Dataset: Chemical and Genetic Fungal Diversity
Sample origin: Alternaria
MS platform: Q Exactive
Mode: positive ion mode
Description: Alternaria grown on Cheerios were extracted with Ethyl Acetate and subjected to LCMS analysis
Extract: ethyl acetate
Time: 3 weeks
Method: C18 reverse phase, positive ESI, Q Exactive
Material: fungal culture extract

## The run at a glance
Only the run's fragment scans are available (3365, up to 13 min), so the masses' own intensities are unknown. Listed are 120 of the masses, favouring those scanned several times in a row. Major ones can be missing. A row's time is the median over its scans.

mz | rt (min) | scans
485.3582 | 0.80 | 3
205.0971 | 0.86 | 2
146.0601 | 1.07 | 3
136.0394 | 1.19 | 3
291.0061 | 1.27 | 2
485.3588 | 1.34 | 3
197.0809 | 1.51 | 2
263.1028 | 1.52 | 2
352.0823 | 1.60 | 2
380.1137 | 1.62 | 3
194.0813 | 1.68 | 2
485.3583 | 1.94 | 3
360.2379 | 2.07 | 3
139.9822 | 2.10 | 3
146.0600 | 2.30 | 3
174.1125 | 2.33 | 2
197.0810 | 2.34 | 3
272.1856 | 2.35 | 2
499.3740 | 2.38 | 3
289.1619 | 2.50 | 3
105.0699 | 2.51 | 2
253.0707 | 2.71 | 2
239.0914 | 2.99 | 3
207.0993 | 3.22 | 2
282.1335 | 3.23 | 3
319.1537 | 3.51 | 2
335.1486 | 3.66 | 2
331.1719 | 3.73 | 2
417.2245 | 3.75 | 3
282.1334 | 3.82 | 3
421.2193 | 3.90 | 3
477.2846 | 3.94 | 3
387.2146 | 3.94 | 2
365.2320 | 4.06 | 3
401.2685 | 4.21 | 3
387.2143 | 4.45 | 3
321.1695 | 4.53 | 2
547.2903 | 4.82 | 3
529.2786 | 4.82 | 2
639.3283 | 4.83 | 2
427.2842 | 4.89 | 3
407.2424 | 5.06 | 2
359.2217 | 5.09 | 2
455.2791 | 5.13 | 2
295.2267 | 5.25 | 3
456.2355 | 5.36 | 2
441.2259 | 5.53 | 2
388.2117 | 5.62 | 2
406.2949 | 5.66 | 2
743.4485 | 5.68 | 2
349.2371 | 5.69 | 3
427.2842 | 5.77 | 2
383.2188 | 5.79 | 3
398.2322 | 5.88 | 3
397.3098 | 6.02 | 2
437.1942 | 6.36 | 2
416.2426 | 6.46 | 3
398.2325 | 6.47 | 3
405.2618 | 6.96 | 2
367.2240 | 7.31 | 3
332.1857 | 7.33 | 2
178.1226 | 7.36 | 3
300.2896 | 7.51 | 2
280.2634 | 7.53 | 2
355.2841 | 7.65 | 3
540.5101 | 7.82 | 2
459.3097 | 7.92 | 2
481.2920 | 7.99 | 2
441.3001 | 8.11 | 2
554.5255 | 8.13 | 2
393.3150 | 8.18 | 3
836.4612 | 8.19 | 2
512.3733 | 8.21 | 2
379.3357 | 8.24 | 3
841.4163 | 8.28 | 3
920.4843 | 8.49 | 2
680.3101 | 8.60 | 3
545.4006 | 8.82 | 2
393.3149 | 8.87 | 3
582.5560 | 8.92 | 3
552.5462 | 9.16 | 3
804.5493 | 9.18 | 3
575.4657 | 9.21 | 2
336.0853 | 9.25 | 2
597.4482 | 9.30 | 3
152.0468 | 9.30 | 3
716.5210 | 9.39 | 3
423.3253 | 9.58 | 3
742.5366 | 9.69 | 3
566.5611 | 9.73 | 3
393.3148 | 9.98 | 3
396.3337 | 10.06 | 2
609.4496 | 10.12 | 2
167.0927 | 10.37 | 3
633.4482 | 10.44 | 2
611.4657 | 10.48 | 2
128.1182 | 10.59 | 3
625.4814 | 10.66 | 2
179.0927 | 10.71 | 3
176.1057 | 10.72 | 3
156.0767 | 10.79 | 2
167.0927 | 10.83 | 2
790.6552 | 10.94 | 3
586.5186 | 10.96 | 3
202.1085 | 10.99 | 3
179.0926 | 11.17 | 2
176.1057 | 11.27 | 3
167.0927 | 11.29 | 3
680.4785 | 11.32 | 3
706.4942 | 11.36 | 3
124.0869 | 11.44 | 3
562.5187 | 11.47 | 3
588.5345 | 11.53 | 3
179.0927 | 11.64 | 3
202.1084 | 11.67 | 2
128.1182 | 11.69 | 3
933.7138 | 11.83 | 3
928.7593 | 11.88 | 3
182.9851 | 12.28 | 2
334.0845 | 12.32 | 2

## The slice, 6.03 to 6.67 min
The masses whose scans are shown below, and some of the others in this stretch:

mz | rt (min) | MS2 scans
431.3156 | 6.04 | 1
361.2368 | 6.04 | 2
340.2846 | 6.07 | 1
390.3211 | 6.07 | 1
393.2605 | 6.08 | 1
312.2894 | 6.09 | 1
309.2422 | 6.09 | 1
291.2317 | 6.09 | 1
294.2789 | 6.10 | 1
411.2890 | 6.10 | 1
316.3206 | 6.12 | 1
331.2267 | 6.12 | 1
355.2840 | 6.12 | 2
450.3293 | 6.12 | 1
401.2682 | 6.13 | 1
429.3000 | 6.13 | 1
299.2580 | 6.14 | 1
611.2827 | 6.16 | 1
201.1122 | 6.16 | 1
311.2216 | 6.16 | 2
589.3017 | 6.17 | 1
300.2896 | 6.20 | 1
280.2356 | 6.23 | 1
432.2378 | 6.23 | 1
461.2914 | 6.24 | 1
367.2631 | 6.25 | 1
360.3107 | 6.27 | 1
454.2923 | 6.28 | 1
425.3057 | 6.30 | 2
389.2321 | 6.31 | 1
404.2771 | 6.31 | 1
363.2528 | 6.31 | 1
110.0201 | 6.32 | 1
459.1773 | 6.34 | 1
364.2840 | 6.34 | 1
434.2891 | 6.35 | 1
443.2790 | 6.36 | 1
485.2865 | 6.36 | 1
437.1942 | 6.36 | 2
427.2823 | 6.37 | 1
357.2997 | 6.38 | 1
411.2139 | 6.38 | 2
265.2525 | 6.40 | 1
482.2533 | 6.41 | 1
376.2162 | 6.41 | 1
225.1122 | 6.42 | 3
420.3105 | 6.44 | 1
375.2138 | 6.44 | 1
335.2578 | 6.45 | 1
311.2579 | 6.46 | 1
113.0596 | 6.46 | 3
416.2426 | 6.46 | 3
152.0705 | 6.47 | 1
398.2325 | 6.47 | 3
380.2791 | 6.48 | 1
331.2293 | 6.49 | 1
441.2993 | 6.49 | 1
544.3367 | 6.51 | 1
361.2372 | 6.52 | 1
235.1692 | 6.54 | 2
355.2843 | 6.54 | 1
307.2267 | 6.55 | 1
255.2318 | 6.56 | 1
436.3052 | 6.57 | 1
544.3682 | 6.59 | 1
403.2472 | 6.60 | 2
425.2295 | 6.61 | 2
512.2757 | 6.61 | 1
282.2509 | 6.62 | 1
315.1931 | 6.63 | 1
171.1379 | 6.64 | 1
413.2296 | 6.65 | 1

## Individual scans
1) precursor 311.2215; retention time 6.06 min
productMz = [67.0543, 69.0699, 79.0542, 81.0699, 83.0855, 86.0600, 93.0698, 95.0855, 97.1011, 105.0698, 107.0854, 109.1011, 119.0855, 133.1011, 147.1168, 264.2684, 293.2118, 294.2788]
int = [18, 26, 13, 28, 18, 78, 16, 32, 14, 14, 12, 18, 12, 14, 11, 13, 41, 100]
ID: Composition C18H31O4+; not identified further.
Peaks: 293.2118 C18H29O3+ loss of H2O; 147.1168 C11H15+ loss of C7H16O4; 133.1011 C10H13+ loss of C8H18O4; 119.0855 C9H11+ loss of C9H20O4; 109.1011 C8H13+; 107.0854 C8H11+; 105.0698 C8H9+; 97.1011 C7H13+; 95.0855 C7H11+; 93.0698 C7H9+; 83.0855 C6H11+; 81.0699 C6H9+; 79.0542 C6H7+; 69.0699 C5H9+; 67.0543 C5H7+

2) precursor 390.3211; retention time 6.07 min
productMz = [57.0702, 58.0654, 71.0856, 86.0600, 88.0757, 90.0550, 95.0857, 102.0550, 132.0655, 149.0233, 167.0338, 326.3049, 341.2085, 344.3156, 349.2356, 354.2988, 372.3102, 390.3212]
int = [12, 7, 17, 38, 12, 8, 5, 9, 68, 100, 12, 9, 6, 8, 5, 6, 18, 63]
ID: C21H44NO5+; most likely C21H43NO5 as [M+H]+. No structure assigned.
Peaks: 390.3212 precursor; 372.3102 C21H42NO4+ loss of H2O; 344.3156 C20H42NO3+ loss of CH2O2; 326.3049 C20H40NO2+ loss of CH2O2 + H2O; 132.0655 C5H10NO3+; 102.0550 C4H8NO2+; 95.0857 C7H11+; 90.0550 C3H8NO2+; 88.0757 C4H10NO+; 86.0600 C4H8NO+; 71.0856 C5H11+; 58.0654 C3H8N+; 57.0702 C4H9+

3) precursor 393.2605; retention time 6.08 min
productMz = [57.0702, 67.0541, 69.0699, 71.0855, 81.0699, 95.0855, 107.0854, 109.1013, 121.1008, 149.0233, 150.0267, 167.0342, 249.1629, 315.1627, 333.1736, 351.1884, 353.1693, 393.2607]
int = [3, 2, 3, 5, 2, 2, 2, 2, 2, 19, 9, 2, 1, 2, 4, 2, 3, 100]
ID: Ion formula probably C21H38NaO5+. A better scan would help confirm this.

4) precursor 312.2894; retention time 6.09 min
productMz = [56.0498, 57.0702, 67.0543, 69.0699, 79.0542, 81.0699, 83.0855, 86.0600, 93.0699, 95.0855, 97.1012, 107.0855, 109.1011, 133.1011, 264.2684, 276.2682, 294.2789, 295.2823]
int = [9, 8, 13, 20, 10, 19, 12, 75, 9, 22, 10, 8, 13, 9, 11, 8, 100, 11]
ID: A weak lead: SPB 19:2;O2, C19H37NO2, [M+H]+.
Peaks: 294.2789 C19H36NO+ loss of H2O; 276.2682 C19H34N+ loss of 2 H2O; 264.2684 C18H34N+ loss of CH4O2; 133.1011 C10H13+; 109.1011 C8H13+; 107.0855 C8H11+; 97.1012 C7H13+; 95.0855 C7H11+; 93.0699 C7H9+; 86.0600 C4H8NO+; 83.0855 C6H11+; 81.0699 C6H9+; 79.0542 C6H7+; 69.0699 C5H9+; 67.0543 C5H7+; 57.0702 C4H9+; 56.0498 C3H6N+

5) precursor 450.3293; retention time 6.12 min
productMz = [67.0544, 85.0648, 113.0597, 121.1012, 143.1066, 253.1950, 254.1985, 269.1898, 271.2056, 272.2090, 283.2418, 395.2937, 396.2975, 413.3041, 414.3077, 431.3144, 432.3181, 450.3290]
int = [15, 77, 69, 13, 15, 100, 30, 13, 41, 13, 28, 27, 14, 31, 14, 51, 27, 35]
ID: Ion formula probably C27H45O5+. What was isolated is the M+1 isotope of that ion.

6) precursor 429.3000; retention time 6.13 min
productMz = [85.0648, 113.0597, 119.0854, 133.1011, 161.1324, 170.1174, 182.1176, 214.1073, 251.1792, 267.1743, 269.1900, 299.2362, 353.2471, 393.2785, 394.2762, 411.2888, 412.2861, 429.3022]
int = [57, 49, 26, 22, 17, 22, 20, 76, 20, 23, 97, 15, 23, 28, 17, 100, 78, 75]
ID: C27H41O4+; most likely C27H40O4 as [M+H]+. No structure assigned.
Peaks: 429.3022 precursor; 411.2888 C27H39O3+ loss of H2O; 393.2785 C27H37O2+ loss of 2 H2O; 353.2471 C24H33O2+ loss of C3H8O2; 299.2362 C21H31O+ loss of C6H10O3; 269.1900 C19H25O+ loss of C8H16O3; 267.1743 C19H23O+ loss of C8H18O3; 251.1792 C19H23+ loss of C8H18O4; 161.1324 C12H17+; 133.1011 C10H13+; 119.0854 C9H11+; 113.0597 C6H9O2+; 85.0648 C5H9O+

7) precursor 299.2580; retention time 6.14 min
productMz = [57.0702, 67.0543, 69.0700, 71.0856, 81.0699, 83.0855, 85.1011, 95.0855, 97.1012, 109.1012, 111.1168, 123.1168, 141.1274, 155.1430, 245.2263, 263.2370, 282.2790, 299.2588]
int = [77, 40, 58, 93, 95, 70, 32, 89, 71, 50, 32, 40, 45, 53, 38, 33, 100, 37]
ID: C18H35O3+; most likely C18H34O3 as [M+H]+. No structure assigned. Class: Fatty Acyls.
Peaks: 299.2588 precursor; 263.2370 C18H31O+ loss of 2 H2O; 245.2263 C18H29+ loss of 3 H2O; 155.1430 C10H19O+ loss of C8H16O2; 141.1274 C9H17O+ loss of C9H18O2; 123.1168 C9H15+ loss of C9H20O3; 111.1168 C8H15+ loss of C10H20O3; 109.1012 C8H13+ loss of C10H22O3; 97.1012 C7H13+; 95.0855 C7H11+; 85.1011 C6H13+; 83.0855 C6H11+; 81.0699 C6H9+; 71.0856 C5H11+; 69.0700 C5H9+; 67.0543 C5H7+; 57.0702 C4H9+
Possible structures for C18H34O3 [M+H]+ (probability): 9-Oxooctadecanoic acid, CCCCCCCCCC(=O)CCCCCCCC(=O)O, p=0.46; 10-Oxooctadecanoic acid, CCCCCCCCC(=O)CCCCCCCCC(=O)O, p=0.05; FA 18:1+1O, CCCCCCCCC1OC1CCCCCCCC(=O)O, p=0.04; none of these, p=0.45

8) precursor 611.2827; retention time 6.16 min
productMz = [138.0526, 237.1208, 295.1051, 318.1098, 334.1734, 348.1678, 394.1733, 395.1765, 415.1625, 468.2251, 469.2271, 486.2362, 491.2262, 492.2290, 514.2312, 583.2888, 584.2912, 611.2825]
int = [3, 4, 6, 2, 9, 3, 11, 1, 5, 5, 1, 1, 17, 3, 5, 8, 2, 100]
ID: Ion formula probably C33H40N4NaO6+.
Peaks: 611.2825 precursor; 583.2888 C32H40N4NaO5+ loss of CO; 514.2312 C28H33N3NaO5+ loss of C5H7NO; 491.2262 C25H32N4NaO5+ loss of C8H8O; 486.2362 C27H33N3NaO4+ loss of C6H7NO2; 468.2251 C27H31N3NaO3+ loss of C6H9NO3; 415.1625 C23H24N2NaO4+ loss of C10H16N2O2; 394.1733 C20H25N3NaO4+; 348.1678 C19H23N3NaO2+; 334.1734 C15H25N3NaO4+; 318.1098 C18H17NNaO3+; 295.1051 C15H16N2NaO3+; 237.1208 C10H18N2NaO3+; 138.0526 C5H9NNaO2+
Possible structures for C33H40N4O6 [M+Na]+ (probability): CC(C)C1NC(=O)C2CCCN2C(=O)C(Cc2ccccc2)NC(=O)C(Cc2ccccc2)OC(=O)C2CCCN2C1=O (in silico), p=0.13; none of these, p=0.87

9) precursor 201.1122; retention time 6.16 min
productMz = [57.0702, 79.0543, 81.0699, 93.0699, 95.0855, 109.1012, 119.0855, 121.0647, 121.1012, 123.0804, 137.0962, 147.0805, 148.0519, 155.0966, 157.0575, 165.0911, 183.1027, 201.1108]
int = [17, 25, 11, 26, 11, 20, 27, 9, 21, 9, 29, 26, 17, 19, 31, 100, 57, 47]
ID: C10H17O4+; most likely C10H16O4 as [M+H]+. No structure assigned.
Peaks: 201.1108 precursor; 165.0911 C10H13O2+ loss of 2 H2O; 147.0805 C10H11O+ loss of 3 H2O; 137.0962 C9H13O+ loss of CH2O2 + H2O; 123.0804 C8H11O+ loss of C2H6O3; 121.1012 C9H13+ loss of CH4O4; 121.0647 C8H9O+; 119.0855 C9H11+; 109.1012 C8H13+ loss of C2H4O4; 95.0855 C7H11+ loss of C3H6O4; 93.0699 C7H9+ loss of C3H8O4; 81.0699 C6H9+ loss of C4H8O4; 79.0543 C6H7+ loss of C4H10O4; 57.0702 C4H9+ loss of C6H8O4

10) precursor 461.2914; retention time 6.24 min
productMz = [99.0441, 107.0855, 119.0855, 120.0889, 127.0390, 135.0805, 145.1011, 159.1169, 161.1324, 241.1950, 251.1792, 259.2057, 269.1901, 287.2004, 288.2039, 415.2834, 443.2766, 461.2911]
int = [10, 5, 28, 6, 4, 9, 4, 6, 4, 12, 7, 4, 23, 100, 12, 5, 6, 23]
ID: C27H41O6+; most likely C27H40O6 as [M+H]+. No structure assigned.
Peaks: 461.2911 precursor; 415.2834 C26H39O4+ loss of CH2O2; 287.2004 C19H27O2+ loss of C8H14O4; 269.1901 C19H25O+ loss of C8H16O5; 251.1792 C19H23+; 241.1950 C18H25+; 161.1324 C12H17+; 159.1169 C12H15+; 145.1011 C11H13+; 135.0805 C9H11O+; 127.0390 C6H7O3+; 119.0855 C9H11+; 107.0855 C8H11+; 99.0441 C5H7O2+

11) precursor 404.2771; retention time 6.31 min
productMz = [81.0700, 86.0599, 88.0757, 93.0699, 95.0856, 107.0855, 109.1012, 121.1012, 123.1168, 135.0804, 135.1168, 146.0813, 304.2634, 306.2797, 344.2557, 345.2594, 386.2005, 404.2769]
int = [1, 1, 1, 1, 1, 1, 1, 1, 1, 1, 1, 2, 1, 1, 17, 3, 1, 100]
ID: A weak lead: NAE 20:3;O2, C22H39NO4, [M+Na]+. This ion alone may not settle the call.
Peaks: 404.2769 precursor; 344.2557 C20H35NNaO2+ loss of C2H4O2; 306.2797 C20H36NO+ loss of C2H3NaO3; 304.2634 C20H34NO+ loss of C2H5NaO3; 146.0813 C6H12NO3+; 135.1168 C10H15+; 135.0804 C9H11O+; 123.1168 C9H15+; 121.1012 C9H13+; 109.1012 C8H13+; 107.0855 C8H11+; 95.0856 C7H11+; 88.0757 C4H10NO+; 86.0599 C4H8NO+; 81.0700 C6H9+

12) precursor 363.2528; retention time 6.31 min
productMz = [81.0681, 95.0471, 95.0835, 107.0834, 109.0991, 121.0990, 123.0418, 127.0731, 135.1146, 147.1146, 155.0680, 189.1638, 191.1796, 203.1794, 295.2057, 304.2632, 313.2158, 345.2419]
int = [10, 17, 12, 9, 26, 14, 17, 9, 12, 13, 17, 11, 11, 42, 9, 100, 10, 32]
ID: Composition C22H35O4+; not identified further. A better scan would help confirm this. Much of the strong signal is not assigned to this ion.

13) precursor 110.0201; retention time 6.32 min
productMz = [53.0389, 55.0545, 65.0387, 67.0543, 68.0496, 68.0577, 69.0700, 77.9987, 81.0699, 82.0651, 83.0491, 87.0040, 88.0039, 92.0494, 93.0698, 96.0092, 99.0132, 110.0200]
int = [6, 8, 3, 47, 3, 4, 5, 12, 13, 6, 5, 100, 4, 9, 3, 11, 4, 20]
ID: Formula: undetermined. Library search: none.

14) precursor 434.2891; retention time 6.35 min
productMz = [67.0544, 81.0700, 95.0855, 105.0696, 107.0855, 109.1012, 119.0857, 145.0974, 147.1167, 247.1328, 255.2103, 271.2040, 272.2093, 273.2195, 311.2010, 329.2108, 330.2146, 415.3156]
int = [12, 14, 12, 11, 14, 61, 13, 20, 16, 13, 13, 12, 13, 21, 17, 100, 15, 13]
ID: C25H40NO5+; most likely C25H36O5 as [M+NH4]+. No structure assigned. Class: Prenol lipids.
Peaks: 329.2108 C21H29O3+ loss of C4H11NO2; 255.2103 C19H27+ loss of C6H13NO5; 247.1328 C15H19O3+ loss of C10H21NO2; 147.1167 C11H15+; 119.0857 C9H11+; 109.1012 C8H13+; 107.0855 C8H11+; 105.0696 C8H9+; 95.0855 C7H11+; 81.0700 C6H9+; 67.0544 C5H7+

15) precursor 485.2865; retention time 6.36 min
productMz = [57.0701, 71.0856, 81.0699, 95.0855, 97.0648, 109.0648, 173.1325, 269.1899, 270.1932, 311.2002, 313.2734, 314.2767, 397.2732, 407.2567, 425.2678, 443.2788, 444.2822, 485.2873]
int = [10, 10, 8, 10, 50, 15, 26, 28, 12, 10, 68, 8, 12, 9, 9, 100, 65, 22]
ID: Ion formula probably C22H46O9P+. A better scan would help confirm this.

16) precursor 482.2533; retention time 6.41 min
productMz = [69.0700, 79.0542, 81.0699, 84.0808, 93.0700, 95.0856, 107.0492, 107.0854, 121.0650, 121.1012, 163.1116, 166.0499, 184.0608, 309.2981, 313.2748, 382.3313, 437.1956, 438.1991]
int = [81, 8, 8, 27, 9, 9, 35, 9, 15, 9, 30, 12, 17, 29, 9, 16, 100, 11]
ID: Ion formula probably C28H36NO6+.
Peaks: 437.1956 C26H29O6+ loss of C2H7N; 184.0608 C8H10NO4+; 166.0499 C8H8NO3+; 163.1116 C11H15O+; 121.1012 C9H13+; 121.0650 C8H9O+; 107.0854 C8H11+; 107.0492 C7H7O+; 95.0856 C7H11+; 93.0700 C7H9+; 81.0699 C6H9+; 79.0542 C6H7+; 69.0700 C5H9+

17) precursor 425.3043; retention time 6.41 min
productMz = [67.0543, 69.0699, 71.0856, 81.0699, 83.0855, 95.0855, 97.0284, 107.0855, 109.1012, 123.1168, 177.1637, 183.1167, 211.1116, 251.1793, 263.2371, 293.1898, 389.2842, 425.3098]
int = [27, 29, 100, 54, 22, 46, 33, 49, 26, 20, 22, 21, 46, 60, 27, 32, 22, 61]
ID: Precursor loses 2 H2O to 389.2842. Formula candidates: C28H41O3+, score 0.86. If C28H41O3+: assigned product ions: 389.2842 C28H37O+, 293.1898 C21H25O+, 263.2371 C18H31O+, 251.1793 C19H23+, 211.1116 C15H15O+, 183.1167 C14H15+, 177.1637 C13H21+, 123.1168 C9H15+, 109.1012 C8H13+, 107.0855 C8H11+, 97.0284 C5H5O2+, 95.0855 C7H11+, 83.0855 C6H11+, 81.0699 C6H9+, 71.0856 C5H11+, 69.0699 C5H9+, 67.0543 C5H7+. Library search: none. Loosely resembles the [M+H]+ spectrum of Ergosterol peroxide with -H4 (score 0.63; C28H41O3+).

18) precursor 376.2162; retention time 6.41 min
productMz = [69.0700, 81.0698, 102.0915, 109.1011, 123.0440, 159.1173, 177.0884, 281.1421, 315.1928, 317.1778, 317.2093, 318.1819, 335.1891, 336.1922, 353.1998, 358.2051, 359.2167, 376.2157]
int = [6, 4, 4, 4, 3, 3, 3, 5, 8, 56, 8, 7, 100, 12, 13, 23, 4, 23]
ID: Ion formula probably C20H32NaO5+. What was isolated is the M+1 isotope of that ion.

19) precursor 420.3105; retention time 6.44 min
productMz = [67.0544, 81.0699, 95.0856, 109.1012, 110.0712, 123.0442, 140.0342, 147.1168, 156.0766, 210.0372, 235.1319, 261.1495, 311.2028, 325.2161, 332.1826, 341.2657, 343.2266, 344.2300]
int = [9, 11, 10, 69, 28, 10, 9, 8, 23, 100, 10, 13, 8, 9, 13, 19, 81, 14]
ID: C25H42NO4+; most likely C25H38O4 as [M+NH4]+. No structure assigned.

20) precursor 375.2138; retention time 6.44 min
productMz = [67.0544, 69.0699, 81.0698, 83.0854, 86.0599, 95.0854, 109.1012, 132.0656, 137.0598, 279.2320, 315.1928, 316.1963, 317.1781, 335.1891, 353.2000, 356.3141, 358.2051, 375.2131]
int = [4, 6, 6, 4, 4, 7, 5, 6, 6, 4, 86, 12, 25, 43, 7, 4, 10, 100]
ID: C20H32NaO5+; most likely C20H32O5 as [M+Na]+. No structure assigned.

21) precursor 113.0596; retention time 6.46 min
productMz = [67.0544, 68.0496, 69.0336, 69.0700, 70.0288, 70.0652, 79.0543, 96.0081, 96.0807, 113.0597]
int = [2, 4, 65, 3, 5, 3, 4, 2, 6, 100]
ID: Tentatively (Hydroxyethyl)methacrylate, C=C(C)C(=O)OCCO (C6H10O3, [M+H-H2O]+).
Peaks: 113.0597 precursor; 69.0700 C5H9+ loss of CO2; 69.0336 C4H5O+ loss of C2H4O
Possible structures for C6H10O3 [M+H-H2O]+ (probability): (Hydroxyethyl)methacrylate, C=C(C)C(=O)OCCO, p=0.67; none of these, p=0.33

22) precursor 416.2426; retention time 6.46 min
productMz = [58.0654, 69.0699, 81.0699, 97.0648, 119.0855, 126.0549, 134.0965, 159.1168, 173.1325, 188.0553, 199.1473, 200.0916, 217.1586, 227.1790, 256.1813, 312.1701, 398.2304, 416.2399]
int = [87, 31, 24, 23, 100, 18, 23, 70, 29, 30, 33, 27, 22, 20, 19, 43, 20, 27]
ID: C24H34NO5+; most likely C24H33NO5 as [M+H]+. No structure assigned.
Peaks: 416.2399 precursor; 256.1813 C18H24O+•; 227.1790 C17H23+ loss of C7H11NO5; 217.1586 C15H21O+ loss of C9H13NO4; 200.0916 C9H14NO4+; 199.1473 C15H19+; 188.0553 C7H10NO5+; 173.1325 C13H17+; 159.1168 C12H15+; 134.0965 C9H12N+; 126.0549 C6H8NO2+; 119.0855 C9H11+; 97.0648 C6H9O+; 81.0699 C6H9+; 69.0699 C5H9+; 58.0654 C3H8N+

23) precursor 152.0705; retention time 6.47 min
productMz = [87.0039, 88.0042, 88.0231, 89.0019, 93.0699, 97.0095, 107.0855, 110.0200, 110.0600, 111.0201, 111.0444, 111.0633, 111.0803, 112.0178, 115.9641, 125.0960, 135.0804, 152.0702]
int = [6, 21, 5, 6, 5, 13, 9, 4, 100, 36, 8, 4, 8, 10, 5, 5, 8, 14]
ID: C8H10NO2+; most likely C8H9NO2 as [M+H]+. No structure assigned.
Peaks: 152.0702 precursor; 111.0444 C6H7O2+ loss of C2H3N; 110.0600 C6H8NO+ loss of C2H2O; 93.0699 C7H9+ loss of CHNO2
Possible structures for C8H9NO2 [M+H]+ (probability): Acetaminophen, CC(=O)Nc1ccc(O)cc1, p=0.18; 3-Acetamidophenol, CC(=O)Nc1cccc(O)c1, p=0.08; none of these, p=0.74

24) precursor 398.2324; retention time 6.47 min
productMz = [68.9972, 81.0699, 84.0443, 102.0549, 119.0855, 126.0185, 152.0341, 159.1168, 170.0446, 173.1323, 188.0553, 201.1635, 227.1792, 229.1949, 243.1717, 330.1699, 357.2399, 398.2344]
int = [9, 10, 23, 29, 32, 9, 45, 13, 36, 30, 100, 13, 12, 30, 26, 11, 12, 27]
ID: Appears at about the same time as scan 22, and the two masses fit one molecule, C24H33NO5, as [M+H]+ there and [M+H-H2O]+ here. That would make the ion C24H32NO4+.
Peaks: 398.2344 precursor; 330.1699 C19H24NO4+ loss of C5H8; 229.1949 C17H25+ loss of C7H7NO4; 227.1792 C17H23+ loss of C7H9NO4; 201.1635 C15H21+ loss of C9H11NO4; 173.1323 C13H17+; 170.0446 C7H8NO4+; 159.1168 C12H15+; 152.0341 C7H6NO3+; 126.0185 C5H4NO3+; 119.0855 C9H11+; 102.0549 C4H8NO2+; 84.0443 C4H6NO+; 81.0699 C6H9+; 68.9972 C3HO2+
Possible structures for C24H31NO4 [M+H]+ (probability): Altercrasin E, CC=CC1C=C2C=CC3CC(C)CCC3C2(C)C(=O)C12C(=O)NC(C(C)O)C2=O, p=0.15; CC=CC=CC1C=CC2CC(C)C=CC2C1(C)C(O)=C1C(=O)NC(C(C)O)C1=O (in silico), p=0.10; none of these, p=0.75

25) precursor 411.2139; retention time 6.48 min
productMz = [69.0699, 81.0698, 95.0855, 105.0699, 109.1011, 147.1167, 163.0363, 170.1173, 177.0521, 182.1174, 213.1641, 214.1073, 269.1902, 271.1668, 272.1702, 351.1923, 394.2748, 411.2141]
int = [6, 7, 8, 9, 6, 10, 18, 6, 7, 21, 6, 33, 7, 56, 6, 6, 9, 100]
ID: C23H32NaO5+; most likely C23H32O5 as [M+Na]+. No structure assigned.
Peaks: 411.2141 precursor; 351.1923 C21H28NaO3+ loss of C2H4O2; 271.1668 C16H24NaO2+ loss of C7H8O3; 269.1902 C19H25O+ loss of C4H7NaO4; 213.1641 C16H21+ loss of C7H11NaO5; 177.0521 C8H10NaO3+; 163.0363 C7H8NaO3+; 147.1167 C11H15+; 109.1011 C8H13+; 105.0699 C8H9+; 95.0855 C7H11+; 81.0698 C6H9+; 69.0699 C5H9+
Possible structures for C23H32O5 [M+Na]+ (probability): Tricycloalternarene b, CC(=O)OCC(C)=CCCC(C)C1=CCC2(C)OC3=C(CC12)C(=O)C(O)CC3, p=0.10; none of these, p=0.90

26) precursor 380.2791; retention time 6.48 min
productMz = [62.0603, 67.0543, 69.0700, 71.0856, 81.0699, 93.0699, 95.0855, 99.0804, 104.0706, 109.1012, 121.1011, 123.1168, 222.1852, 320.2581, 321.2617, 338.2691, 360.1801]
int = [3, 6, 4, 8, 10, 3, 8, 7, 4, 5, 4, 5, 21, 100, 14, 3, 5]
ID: C22H38NO4+; most likely C22H37NO4 as [M+H]+. No structure assigned.
Peaks: 320.2581 C20H34NO2+ loss of C2H4O2; 222.1852 C14H24NO+ loss of C8H14O3; 123.1168 C9H15+; 109.1012 C8H13+; 99.0804 C6H11O+; 95.0855 C7H11+; 81.0699 C6H9+; 71.0856 C5H11+; 67.0543 C5H7+

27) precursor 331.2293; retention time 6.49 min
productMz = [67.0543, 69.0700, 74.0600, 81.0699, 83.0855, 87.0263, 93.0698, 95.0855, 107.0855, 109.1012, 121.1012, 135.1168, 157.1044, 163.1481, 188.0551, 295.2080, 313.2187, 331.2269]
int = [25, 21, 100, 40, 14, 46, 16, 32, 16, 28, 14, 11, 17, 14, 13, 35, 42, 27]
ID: Ion formula probably C21H31O3+.

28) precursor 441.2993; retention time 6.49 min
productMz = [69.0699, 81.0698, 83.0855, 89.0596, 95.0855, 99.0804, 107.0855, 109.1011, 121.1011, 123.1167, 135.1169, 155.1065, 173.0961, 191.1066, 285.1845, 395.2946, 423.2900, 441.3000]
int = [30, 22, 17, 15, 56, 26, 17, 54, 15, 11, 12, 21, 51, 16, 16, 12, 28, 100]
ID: C28H41O4+; most likely C28H40O4 as [M+H]+. No structure assigned.
Peaks: 441.3000 precursor; 423.2900 C28H39O3+ loss of H2O; 395.2946 C27H39O2+ loss of CH2O2; 285.1845 C19H25O2+ loss of C9H16O2; 191.1066 C12H15O2+; 173.0961 C12H13O+; 155.1065 C9H15O2+; 135.1169 C10H15+; 123.1167 C9H15+; 121.1011 C9H13+; 109.1011 C8H13+; 107.0855 C8H11+; 99.0804 C6H11O+; 95.0855 C7H11+; 83.0855 C6H11+; 81.0698 C6H9+; 69.0699 C5H9+

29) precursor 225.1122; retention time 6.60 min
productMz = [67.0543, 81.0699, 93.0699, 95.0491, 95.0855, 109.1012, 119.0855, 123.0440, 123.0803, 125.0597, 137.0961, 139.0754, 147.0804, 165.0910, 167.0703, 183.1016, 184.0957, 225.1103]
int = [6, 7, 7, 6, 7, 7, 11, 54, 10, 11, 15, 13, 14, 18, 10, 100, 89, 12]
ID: C12H17O4+; most likely C12H16O4 as [M+H]+. No structure assigned.
Peaks: 225.1103 precursor; 183.1016 C10H15O3+ loss of C2H2O; 167.0703 C9H11O3+ loss of C3H6O; 165.0910 C10H13O2+ loss of C2H4O2; 147.0804 C10H11O+ loss of C2H6O3; 139.0754 C8H11O2+ loss of C4H6O2; 137.0961 C9H13O+ loss of C3H4O3; 125.0597 C7H9O2+ loss of C5H8O2; 123.0803 C8H11O+ loss of C4H6O3; 123.0440 C7H7O2+ loss of C5H10O2; 119.0855 C9H11+ loss of C3H6O4; 109.1012 C8H13+ loss of C4H4O4; 95.0855 C7H11+ loss of C5H6O4; 95.0491 C6H7O+ loss of C6H10O3; 93.0699 C7H9+ loss of C5H8O4; 81.0699 C6H9+ loss of C6H8O4; 67.0543 C5H7+ loss of C7H10O4

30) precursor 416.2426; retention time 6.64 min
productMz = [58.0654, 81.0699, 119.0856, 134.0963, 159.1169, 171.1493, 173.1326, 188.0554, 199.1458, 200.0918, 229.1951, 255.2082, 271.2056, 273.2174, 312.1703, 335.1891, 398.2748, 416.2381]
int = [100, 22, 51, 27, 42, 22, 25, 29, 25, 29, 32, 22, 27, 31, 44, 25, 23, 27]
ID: C24H34NO5+; most likely C24H33NO5 as [M+H]+. No structure assigned.
Peaks: 416.2381 precursor; 271.2056 C19H27O+ loss of C5H7NO4; 229.1951 C17H25+ loss of C7H9NO5; 200.0918 C9H14NO4+; 188.0554 C7H10NO5+; 173.1326 C13H17+; 159.1169 C12H15+; 134.0963 C9H12N+; 119.0856 C9H11+; 81.0699 C6H9+; 58.0654 C3H8N+

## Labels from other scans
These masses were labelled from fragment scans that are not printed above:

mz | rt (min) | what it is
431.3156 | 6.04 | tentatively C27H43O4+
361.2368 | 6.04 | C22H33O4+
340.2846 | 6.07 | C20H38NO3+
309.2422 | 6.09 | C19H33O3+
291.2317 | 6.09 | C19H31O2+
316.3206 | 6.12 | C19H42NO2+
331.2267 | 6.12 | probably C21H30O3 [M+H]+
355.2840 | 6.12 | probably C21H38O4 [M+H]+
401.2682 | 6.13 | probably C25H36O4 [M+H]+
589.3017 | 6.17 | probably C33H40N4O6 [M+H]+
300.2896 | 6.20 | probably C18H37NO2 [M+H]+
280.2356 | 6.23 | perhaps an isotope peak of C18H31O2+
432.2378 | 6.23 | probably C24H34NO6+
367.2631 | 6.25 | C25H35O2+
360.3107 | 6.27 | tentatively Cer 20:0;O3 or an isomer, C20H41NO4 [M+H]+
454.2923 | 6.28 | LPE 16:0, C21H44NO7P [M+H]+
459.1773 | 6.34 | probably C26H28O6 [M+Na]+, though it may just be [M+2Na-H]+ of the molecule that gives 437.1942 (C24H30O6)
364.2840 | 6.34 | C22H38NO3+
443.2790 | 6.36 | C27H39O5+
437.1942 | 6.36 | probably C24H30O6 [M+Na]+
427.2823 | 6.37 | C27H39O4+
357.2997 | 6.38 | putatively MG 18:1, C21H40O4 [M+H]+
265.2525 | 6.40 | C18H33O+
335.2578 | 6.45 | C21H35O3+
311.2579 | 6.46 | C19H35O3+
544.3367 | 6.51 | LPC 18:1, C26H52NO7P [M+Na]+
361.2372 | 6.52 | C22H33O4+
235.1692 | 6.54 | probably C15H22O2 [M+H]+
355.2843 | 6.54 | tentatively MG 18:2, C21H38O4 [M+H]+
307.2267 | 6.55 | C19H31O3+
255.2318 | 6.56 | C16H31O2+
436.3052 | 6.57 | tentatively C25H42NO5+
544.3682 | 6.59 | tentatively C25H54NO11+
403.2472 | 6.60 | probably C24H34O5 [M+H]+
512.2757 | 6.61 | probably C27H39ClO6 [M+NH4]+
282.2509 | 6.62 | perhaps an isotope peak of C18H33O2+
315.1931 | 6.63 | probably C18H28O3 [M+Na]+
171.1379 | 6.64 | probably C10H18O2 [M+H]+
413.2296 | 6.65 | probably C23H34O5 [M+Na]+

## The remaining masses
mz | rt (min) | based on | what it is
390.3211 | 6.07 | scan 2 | probably C21H43NO5 [M+H]+
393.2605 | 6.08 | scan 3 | tentatively C21H38NaO5+
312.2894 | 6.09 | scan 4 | tentatively SPB 19:2;O2, C19H37NO2 [M+H]+
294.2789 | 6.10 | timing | probably [M+H-H2O]+ of the molecule that gives 312.2894 (tentatively SPB 19:2;O2)
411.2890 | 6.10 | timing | probably [M+H-H2O]+ of the molecule that gives 429.3000 (C27H40O4)
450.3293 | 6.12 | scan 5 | perhaps an isotope peak of C27H45O5+
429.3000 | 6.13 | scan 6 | probably C27H40O4 [M+H]+
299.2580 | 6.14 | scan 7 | probably C18H34O3 [M+H]+
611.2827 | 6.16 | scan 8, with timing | probably [M+Na]+ of the molecule that gives 589.3017 (C33H40N4O6)
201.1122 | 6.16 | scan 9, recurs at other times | probably C10H16O4 [M+H]+ (perhaps background, or a peak's tail)
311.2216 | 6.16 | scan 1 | C18H31O4+
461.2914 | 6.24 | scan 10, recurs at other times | probably C27H40O6 [M+H]+ (perhaps background, or a peak's tail)
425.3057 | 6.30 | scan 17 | not assigned
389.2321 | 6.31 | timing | probably [M+H]+ of the molecule that gives 411.2139 (C23H32O5)
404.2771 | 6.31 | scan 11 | tentatively NAE 20:3;O2, C22H39NO4 [M+Na]+
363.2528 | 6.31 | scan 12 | probably C22H35O4+ (the spectrum may be mixed)
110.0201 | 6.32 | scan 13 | not assigned
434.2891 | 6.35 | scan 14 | probably C25H36O5 [M+NH4]+
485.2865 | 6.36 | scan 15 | tentatively C22H46O9P+
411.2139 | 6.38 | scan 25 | probably C23H32O5 [M+Na]+
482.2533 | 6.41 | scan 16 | tentatively C28H36NO6+
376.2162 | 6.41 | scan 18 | perhaps an isotope peak of C20H32NaO5+
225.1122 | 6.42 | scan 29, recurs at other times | probably C12H16O4 [M+H]+ (perhaps background, or a peak's tail)
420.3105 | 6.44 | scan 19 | probably C25H38O4 [M+NH4]+
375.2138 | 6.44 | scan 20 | probably C20H32O5 [M+Na]+
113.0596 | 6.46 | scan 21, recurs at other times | tentatively (Hydroxyethyl)methacrylate, C6H10O3 [M+H-H2O]+, usually a lab contaminant (perhaps background, or a peak's tail)
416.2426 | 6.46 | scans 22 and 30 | probably C24H33NO5 [M+H]+
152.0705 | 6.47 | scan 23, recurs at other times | probably C8H9NO2 [M+H]+ (perhaps background, or a peak's tail)
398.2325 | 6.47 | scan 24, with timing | probably [M+H-H2O]+ of the molecule that gives 416.2426 (C24H33NO5)
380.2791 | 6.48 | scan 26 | probably C22H37NO4 [M+H]+
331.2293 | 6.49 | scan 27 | tentatively C21H31O3+
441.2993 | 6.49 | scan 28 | probably C28H40O4 [M+H]+
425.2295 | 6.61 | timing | probably [M+Na]+ of the molecule that gives 403.2472 (C24H34O5)

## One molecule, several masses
- At 6.09 min, 2 masses probably come from one molecule, tentatively SPB 19:2;O2 (C19H37NO2): 312.2894 [M+H]+ and 294.2789 [M+H-H2O]+.
- At 6.13 min, 2 masses probably come from one molecule, C27H40O4: 429.3000 [M+H]+ and 411.2890 [M+H-H2O]+.
- At 6.17 min, 2 masses probably come from one molecule, C33H40N4O6: 589.3017 [M+H]+ and 611.2827 [M+Na]+.
- At 6.38 min, 2 masses probably come from one molecule, C23H32O5: 411.2139 [M+Na]+ and 389.2321 [M+H]+.
- At 6.46 min, 2 masses probably come from one molecule, C24H33NO5: 416.2426 [M+H]+ and 398.2325 [M+H-H2O]+.
- At 6.60 min, 2 masses probably come from one molecule, C24H34O5: 403.2472 [M+H]+ and 425.2295 [M+Na]+.